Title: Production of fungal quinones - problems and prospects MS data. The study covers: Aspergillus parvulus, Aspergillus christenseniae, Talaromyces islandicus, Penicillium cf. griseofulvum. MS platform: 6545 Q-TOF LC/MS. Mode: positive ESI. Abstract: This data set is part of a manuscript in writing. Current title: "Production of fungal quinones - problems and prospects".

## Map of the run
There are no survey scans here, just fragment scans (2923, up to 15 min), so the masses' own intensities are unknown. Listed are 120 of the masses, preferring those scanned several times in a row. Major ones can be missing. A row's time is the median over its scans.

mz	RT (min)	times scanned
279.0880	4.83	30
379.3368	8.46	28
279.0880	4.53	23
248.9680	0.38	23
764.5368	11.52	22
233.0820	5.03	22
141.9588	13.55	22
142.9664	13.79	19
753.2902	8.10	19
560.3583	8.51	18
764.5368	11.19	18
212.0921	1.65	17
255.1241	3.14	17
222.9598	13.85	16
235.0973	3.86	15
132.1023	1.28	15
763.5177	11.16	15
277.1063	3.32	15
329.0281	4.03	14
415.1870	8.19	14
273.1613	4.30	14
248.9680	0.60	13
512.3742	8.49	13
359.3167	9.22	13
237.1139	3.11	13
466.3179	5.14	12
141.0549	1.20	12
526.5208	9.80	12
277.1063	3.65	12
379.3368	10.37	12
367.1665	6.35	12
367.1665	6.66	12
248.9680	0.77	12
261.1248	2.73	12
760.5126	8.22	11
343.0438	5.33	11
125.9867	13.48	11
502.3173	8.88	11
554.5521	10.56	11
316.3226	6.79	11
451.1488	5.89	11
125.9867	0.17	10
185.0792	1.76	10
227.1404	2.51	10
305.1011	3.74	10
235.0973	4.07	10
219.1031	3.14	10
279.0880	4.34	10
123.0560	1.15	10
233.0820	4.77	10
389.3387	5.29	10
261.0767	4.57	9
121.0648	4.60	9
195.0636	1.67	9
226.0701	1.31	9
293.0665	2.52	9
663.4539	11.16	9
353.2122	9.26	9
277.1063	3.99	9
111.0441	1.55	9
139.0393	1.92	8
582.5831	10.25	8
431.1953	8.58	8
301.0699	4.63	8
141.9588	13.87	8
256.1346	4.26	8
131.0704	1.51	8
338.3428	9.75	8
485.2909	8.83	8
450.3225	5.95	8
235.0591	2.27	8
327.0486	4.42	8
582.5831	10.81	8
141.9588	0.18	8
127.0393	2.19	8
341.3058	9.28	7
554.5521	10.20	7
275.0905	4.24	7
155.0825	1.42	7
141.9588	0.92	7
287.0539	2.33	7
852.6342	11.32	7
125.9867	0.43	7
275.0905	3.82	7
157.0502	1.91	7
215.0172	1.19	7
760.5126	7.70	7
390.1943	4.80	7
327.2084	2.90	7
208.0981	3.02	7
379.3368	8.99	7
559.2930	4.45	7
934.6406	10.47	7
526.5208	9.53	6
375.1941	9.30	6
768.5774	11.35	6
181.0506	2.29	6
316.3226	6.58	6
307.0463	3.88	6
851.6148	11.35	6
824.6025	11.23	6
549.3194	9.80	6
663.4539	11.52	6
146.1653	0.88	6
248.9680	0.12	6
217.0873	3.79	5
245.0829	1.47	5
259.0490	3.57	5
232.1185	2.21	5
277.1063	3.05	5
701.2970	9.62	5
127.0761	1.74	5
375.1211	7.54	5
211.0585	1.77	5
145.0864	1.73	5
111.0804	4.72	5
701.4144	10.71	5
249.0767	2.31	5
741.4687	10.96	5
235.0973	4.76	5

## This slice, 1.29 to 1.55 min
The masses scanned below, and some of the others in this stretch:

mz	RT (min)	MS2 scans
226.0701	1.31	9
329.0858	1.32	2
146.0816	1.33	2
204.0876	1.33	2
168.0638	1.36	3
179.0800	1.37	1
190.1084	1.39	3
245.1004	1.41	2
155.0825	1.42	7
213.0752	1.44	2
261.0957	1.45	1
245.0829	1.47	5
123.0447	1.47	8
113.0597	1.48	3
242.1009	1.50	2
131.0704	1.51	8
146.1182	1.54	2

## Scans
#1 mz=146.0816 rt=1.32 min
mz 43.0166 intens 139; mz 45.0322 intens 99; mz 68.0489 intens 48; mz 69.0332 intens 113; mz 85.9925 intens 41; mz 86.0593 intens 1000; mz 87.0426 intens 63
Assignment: Putatively 4-acetamidobutanoate (C6H11NO3, [M+H]+): CC(O)=NCCCC(=O)O A positional isomer or stereoisomer could give the same spectrum.
Peak formulas, by exact mass:
86.0593: C4H8NO+ (loss of C2H4O2)
69.0332: C4H5O+ (loss of C2H7NO2)
68.0489: C4H6N+ (loss of C2H6O3)
43.0166: C2H3O+ (loss of C4H9NO2)

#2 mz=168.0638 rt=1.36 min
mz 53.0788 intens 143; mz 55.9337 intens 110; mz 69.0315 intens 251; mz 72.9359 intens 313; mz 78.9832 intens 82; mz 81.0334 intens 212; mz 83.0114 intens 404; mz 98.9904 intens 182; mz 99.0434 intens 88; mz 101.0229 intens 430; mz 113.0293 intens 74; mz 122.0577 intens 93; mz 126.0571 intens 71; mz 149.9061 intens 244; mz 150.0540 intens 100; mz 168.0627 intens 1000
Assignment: Elutes with scan 1, and the two masses fit one molecule, C6H11NO3, as [M+H]+ there and [M+Na]+ here. The ion is then C6H11NNaO3+.
Peak formulas, by exact mass:
168.0627: C6H11NNaO3+ precursor
122.0577: C5H9NNaO+ (loss of CH2O2)
101.0229: C4H5O3+ (loss of C2H6NNa)
99.0434: C5H7O2+ (loss of CH4NNaO)
83.0114: C4H3O2+
81.0334: C5H5O+
69.0315: C2H6NaO+ (loss of C4H5NO2)
Candidates for C6H11NO3 [M+Na]+, with the chance of each:
Methyl aminolevulinate, COC(=O)CCC(=O)CN, p=34%
not listed, p=66%

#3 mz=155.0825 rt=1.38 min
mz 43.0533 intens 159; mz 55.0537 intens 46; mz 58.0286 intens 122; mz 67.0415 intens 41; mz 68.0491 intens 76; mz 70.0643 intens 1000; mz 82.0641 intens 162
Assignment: Likely formula C7H10N2O2 ([M+H]+, ion C7H11N2O2+). (p = 0.97).
Peak formulas, by exact mass:
82.0641: C5H8N+ (loss of C2H3NO2)
70.0643: C4H8N+ (loss of C3H3NO2)
68.0491: C4H6N+ (loss of C3H5NO2)
58.0286: C2H4NO+ (loss of C5H7NO)
55.0537: C4H7+ (loss of C3H4N2O2)
43.0533: C3H7+ (loss of C4H4N2O2)
Candidates for C7H10N2O2 [M+H]+, with the chance of each:
Cyclo-prolylglycine, O=C1NCC(=O)N2CCCC12, p=37%
3-prop-2-enylpiperazine-2,5-dione, C=CCC1NC(=O)CNC1=O, p=15%
3-propan-2-ylidenepiperazine-2,5-dione, CC(C)=C1NC(=O)CNC1=O, p=6%
6,7,8,8a-tetrahydro-4H-pyrrolo[1,2-a]pyrazine-1,3-dione, O=C1CN2CCCC2C(=O)N1, p=3%
not listed, p=39%

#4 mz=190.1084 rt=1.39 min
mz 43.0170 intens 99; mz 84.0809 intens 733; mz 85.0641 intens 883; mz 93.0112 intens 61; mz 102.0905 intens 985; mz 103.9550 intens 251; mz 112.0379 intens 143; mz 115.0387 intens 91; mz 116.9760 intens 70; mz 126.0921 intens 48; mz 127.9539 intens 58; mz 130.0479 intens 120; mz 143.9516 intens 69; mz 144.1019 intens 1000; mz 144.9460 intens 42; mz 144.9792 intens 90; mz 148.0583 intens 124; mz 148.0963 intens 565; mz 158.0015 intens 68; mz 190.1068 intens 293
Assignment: Ion formula C8H16NO4+; adduct and structure open. (p = 1.00).
Peak formulas, by exact mass:
190.1068: C8H16NO4+ precursor
148.0963: C6H14NO3+ (loss of C2H2O)
144.1019: C7H14NO2+ (loss of CH2O2)
115.0387: C5H7O3+ (loss of C3H9NO)
112.0379: C5H6NO2+
102.0905: C5H12NO+ (loss of C3H4O3)
85.0641: C5H9O+ (loss of C3H7NO3)
84.0809: C5H10N+ (loss of C3H6O4)
43.0170: C2H3O+ (loss of C6H13NO3)

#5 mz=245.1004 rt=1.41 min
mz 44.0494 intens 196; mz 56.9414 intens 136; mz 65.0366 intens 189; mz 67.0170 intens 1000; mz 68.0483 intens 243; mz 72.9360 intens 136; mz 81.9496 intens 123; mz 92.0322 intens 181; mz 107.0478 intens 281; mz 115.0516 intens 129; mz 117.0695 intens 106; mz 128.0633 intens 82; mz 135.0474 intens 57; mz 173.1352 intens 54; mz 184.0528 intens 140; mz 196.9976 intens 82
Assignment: Precursor loses C6H12O6 to 65.0366. Low-mass fragments fit 117.0695 C9H9+, 44.0494 C2H6N+.

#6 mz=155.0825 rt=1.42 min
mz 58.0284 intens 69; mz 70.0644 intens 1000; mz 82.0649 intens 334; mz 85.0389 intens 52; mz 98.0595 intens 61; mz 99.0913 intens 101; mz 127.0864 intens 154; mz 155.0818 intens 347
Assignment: [M+H]+ of C7H10N2O2; probably Cyclo-prolylglycine, O=C1NCC(=O)N2CCCC12 or a near isomer. (p = 0.90).
Peak formulas, by exact mass:
155.0818: C7H11N2O2+ precursor
127.0864: C6H11N2O+ (loss of CO)
99.0913: C5H11N2+ (loss of C2O2)
98.0595: C5H8NO+ (loss of C2H3NO)
85.0389: C3H5N2O+ (loss of C4H6O)
82.0649: C5H8N+ (loss of C2H3NO2)
70.0644: C4H8N+ (loss of C3H3NO2)
58.0284: C2H4NO+ (loss of C5H7NO)

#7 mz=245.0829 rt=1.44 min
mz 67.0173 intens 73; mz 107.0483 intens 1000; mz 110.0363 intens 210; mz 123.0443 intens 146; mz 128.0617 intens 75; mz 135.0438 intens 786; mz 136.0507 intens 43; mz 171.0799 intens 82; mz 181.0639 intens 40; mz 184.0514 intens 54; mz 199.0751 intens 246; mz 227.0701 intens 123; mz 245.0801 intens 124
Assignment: Likely formula C14H12O4 ([M+H]+, ion C14H13O4+). (p = 0.98).
Peak formulas, by exact mass:
245.0801: C14H13O4+ precursor
227.0701: C14H11O3+ (loss of H2O)
199.0751: C13H11O2+ (loss of CH2O2)
181.0639: C13H9O+ (loss of CH2O2 + H2O)
171.0799: C12H11O+ (loss of C2H2O3)
135.0438: C8H7O2+ (loss of C6H6O2)
123.0443: C7H7O2+ (loss of C7H6O2)
110.0363: C6H6O2+•
107.0483: C7H7O+ (loss of C7H6O3)
67.0173: C4H3O+ (loss of C10H10O3)
Candidates for C14H12O4 [M+H]+, with the chance of each:
Oxyresveratrol, Oc1cc(O)cc(C=Cc2ccc(O)cc2O)c1, p=15%
piceatannol, Oc1cc(O)cc(C=Cc2ccc(O)c(O)c2)c1, p=11%
Gnetol, Oc1cc(O)cc(C=Cc2c(O)cccc2O)c1, p=4%
5-[(E)-2-(3,5-dihydroxyphenyl)ethenyl]benzene-1,3-diol, Oc1cc(O)cc(C=Cc2cc(O)cc(O)c2)c1, p=3%
not listed, p=67%

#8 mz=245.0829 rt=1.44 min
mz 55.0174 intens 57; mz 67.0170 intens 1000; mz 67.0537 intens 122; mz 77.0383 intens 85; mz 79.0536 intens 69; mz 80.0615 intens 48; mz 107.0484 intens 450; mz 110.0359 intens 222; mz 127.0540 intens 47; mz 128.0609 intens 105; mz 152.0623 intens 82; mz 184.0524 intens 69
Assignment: [M+H]+ of C14H12O4; a weak lead is piceatannol, Oc1cc(O)cc(C=Cc2ccc(O)c(O)c2)c1 or something close to it. (p = 0.69).
Peak formulas, by exact mass:
128.0609: C10H8+•
127.0540: C10H7+ (loss of C4H6O4)
110.0359: C6H6O2+•
107.0484: C7H7O+ (loss of C7H6O3)
79.0536: C6H7+ (loss of C8H6O4)
77.0383: C6H5+ (loss of C8H8O4)
67.0537: C5H7+ (loss of C9H6O4)
67.0170: C4H3O+ (loss of C10H10O3)
55.0174: C3H3O+ (loss of C11H10O3)

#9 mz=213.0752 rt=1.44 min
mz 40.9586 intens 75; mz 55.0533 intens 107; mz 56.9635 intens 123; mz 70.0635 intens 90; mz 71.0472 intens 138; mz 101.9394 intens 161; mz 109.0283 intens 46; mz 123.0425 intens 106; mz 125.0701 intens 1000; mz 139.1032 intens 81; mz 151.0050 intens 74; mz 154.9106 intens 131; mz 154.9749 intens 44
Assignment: Best ion formula, uncertain: C8H14NaO5+. A better scan would help confirm this. Much of the strong signal is not assigned to this ion.

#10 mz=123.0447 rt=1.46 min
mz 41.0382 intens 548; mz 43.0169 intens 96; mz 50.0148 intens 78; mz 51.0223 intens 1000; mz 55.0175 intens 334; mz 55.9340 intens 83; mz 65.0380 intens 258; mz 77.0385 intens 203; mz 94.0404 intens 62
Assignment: Best ion formula, uncertain: C7H7O2+. A better scan would help confirm this. (p = 0.83).
Peak formulas, by exact mass:
77.0385: C6H5+ (loss of CH2O2)
65.0380: C5H5+ (loss of C2H2O2)
55.0175: C3H3O+ (loss of C4H4O)
51.0223: C4H3+ (loss of C3H4O2)
43.0169: C2H3O+ (loss of C5H4O)
41.0382: C3H5+ (loss of C4H2O2)

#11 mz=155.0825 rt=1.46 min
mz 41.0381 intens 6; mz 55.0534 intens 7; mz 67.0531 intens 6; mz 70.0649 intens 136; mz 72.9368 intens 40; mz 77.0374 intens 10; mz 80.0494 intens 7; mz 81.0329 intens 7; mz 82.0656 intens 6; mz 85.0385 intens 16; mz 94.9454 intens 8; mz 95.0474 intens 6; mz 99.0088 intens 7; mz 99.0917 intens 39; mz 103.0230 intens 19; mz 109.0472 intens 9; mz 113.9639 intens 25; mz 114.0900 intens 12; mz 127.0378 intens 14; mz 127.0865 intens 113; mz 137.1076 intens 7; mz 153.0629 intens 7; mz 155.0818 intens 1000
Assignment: [M+H]+ of C7H10N2O2; probably Cyclo-prolylglycine, O=C1NCC(=O)N2CCCC12 or a near isomer. (p = 0.85).
Peak formulas, by exact mass:
155.0818: C7H11N2O2+ precursor
127.0865: C6H11N2O+ (loss of CO)
99.0917: C5H11N2+ (loss of C2O2)
85.0385: C3H5N2O+ (loss of C4H6O)
82.0656: C5H8N+ (loss of C2H3NO2)
81.0329: C5H5O+ (loss of C2H6N2O)
80.0494: C5H6N+ (loss of C2H5NO2)
77.0374: C6H5+ (loss of CH6N2O2)
70.0649: C4H8N+ (loss of C3H3NO2)
67.0531: C5H7+ (loss of C2H4N2O2)
55.0534: C4H7+ (loss of C3H4N2O2)
41.0381: C3H5+ (loss of C4H6N2O2)

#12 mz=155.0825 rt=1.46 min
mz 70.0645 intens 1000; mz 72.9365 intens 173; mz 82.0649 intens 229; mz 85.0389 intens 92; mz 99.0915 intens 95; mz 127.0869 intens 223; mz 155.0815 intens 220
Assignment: [M+H]+ of C7H10N2O2; probably Cyclo-prolylglycine, O=C1NCC(=O)N2CCCC12 or a near isomer. (p = 0.89).
Peak formulas, by exact mass:
155.0815: C7H11N2O2+ precursor
127.0869: C6H11N2O+ (loss of CO)
99.0915: C5H11N2+ (loss of C2O2)
85.0389: C3H5N2O+ (loss of C4H6O)
82.0649: C5H8N+ (loss of C2H3NO2)
70.0645: C4H8N+ (loss of C3H3NO2)

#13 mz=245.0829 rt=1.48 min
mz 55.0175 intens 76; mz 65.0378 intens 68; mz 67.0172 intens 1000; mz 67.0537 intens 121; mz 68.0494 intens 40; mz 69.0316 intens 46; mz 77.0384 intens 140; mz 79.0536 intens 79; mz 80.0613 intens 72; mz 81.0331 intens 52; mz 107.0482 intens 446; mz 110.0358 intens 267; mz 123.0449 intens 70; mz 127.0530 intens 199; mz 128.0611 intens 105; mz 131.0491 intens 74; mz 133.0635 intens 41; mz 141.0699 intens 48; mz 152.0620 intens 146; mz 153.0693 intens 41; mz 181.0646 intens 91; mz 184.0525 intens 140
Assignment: [M+H]+ of C14H12O4; a weak lead is piceatannol, Oc1cc(O)cc(C=Cc2ccc(O)c(O)c2)c1 or something close to it. (p = 0.69).
Peak formulas, by exact mass:
181.0646: C13H9O+ (loss of CH2O2 + H2O)
153.0693: C12H9+ (loss of C2H4O4)
152.0620: C12H8+•
141.0699: C11H9+ (loss of C3H4O4)
133.0635: C9H9O+ (loss of C5H4O3)
131.0491: C9H7O+ (loss of C5H6O3)
128.0611: C10H8+•
127.0530: C10H7+ (loss of C4H6O4)
110.0358: C6H6O2+•
107.0482: C7H7O+ (loss of C7H6O3)
81.0331: C5H5O+ (loss of C9H8O3)
79.0536: C6H7+ (loss of C8H6O4)
77.0384: C6H5+ (loss of C8H8O4)
67.0537: C5H7+ (loss of C9H6O4)
67.0172: C4H3O+ (loss of C10H10O3)
65.0378: C5H5+ (loss of C9H8O4)
55.0175: C3H3O+ (loss of C11H10O3)

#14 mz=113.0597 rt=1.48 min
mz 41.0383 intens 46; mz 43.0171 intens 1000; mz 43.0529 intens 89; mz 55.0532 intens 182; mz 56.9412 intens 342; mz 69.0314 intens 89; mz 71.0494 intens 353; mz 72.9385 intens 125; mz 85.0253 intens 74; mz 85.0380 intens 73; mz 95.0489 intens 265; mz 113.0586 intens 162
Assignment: Likely formula C6H8O2 ([M+H]+, ion C6H9O2+). (p = 0.80).
Peak formulas, by exact mass:
113.0586: C6H9O2+ precursor
95.0489: C6H7O+ (loss of H2O)
71.0494: C4H7O+ (loss of C2H2O)
55.0532: C4H7+ (loss of C2H2O2)
43.0171: C2H3O+ (loss of C4H6O)
41.0383: C3H5+ (loss of C3H4O2)

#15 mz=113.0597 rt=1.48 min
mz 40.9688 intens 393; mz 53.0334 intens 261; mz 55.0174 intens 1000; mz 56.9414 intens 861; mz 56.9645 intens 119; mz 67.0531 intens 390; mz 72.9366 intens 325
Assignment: Ion formula C6H9O2+; adduct and structure open. A better scan would help confirm this.

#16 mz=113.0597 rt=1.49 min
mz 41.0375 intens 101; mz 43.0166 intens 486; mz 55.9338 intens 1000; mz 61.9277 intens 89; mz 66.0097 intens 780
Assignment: Best ion formula, uncertain: C6H9O2+. (p = 0.52).
Peak formulas, by exact mass:
66.0097: C4H2O+•
43.0166: C2H3O+ (loss of C4H6O)
41.0375: C3H5+ (loss of C3H4O2)

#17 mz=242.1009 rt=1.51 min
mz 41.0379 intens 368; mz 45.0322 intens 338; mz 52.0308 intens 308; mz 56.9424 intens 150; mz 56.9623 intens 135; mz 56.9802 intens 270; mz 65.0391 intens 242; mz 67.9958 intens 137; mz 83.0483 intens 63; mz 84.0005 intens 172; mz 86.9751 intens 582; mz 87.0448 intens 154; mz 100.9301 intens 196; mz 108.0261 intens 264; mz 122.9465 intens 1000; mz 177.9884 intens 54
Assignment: Ion formula C9H17NNaO5+; adduct and structure open. A better scan would help confirm this. Much of the strong signal is not assigned to this ion.

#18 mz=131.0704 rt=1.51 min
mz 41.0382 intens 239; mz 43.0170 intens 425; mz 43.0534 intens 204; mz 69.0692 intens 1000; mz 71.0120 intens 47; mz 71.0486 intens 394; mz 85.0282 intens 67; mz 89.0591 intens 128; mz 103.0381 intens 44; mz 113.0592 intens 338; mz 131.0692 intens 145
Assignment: Mevalolactone, C6H10O3, [M+H]+, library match (level 2). SMILES CC1(O)CCOC(=O)C1 Stereochemistry is not determined.
Peak formulas, by exact mass:
131.0692: C6H11O3+ precursor
113.0592: C6H9O2+ (loss of H2O)
103.0381: C4H7O3+ (loss of C2H4)
89.0591: C4H9O2+ (loss of C2H2O)
85.0282: C4H5O2+ (loss of C2H6O)
71.0486: C4H7O+ (loss of C2H4O2)
69.0692: C5H9+ (loss of CH2O3)
43.0534: C3H7+ (loss of C3H4O3)
43.0170: C2H3O+ (loss of C4H8O2)
41.0382: C3H5+ (loss of C3H6O3)

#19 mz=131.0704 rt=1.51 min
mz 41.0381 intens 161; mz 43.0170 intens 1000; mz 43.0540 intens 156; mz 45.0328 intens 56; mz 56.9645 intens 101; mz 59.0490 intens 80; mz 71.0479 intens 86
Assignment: [M+H]+ of C6H10O3, probably Mevalolactone, CC1(O)CCOC(=O)C1. (p = 0.75).
Peak formulas, by exact mass:
71.0479: C4H7O+ (loss of C2H4O2)
59.0490: C3H7O+ (loss of C3H4O2)
45.0328: C2H5O+ (loss of C4H6O2)
43.0540: C3H7+ (loss of C3H4O3)
43.0170: C2H3O+ (loss of C4H8O2)
41.0381: C3H5+ (loss of C3H6O3)
Candidates for C6H10O3 [M+H]+, with the chance of each:
Mevalolactone, CC1(O)CCOC(=O)C1, p=75%
3-oxobutan-2-yl acetate, CC(=O)OC(C)C(C)=O, p=6%
3-Oxohexanoic acid, CCCC(=O)CC(=O)O, p=5%
not listed, p=14%

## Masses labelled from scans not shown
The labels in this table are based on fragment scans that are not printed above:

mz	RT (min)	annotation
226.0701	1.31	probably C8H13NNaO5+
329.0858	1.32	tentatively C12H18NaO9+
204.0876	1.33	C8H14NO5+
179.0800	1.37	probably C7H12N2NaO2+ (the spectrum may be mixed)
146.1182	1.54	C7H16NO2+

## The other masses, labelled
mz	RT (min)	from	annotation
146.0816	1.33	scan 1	putatively 4-acetamidobutanoate, C6H11NO3 [M+H]+
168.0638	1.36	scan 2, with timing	probably [M+Na]+ of the molecule that gives 146.0816 (putatively 4-acetamidobutanoate)
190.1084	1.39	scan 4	C8H16NO4+
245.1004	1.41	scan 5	unknown
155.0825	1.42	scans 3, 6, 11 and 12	likely Cyclo-prolylglycine or an isomer, C7H10N2O2 [M+H]+
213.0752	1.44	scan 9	tentatively C8H14NaO5+ (the spectrum may be mixed)
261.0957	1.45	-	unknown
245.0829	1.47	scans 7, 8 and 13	tentatively piceatannol or an isomer, C14H12O4 [M+H]+
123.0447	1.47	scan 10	tentatively C7H7O2+
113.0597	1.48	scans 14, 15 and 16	probably C6H8O2 [M+H]+
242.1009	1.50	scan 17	probably C9H17NNaO5+ (the spectrum may be mixed)
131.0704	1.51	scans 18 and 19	putatively Mevalolactone, C6H10O3 [M+H]+

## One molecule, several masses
- At 1.33 min, 2 masses probably come from one molecule, putatively 4-acetamidobutanoate (C6H11NO3): 146.0816 [M+H]+ and 168.0638 [M+Na]+.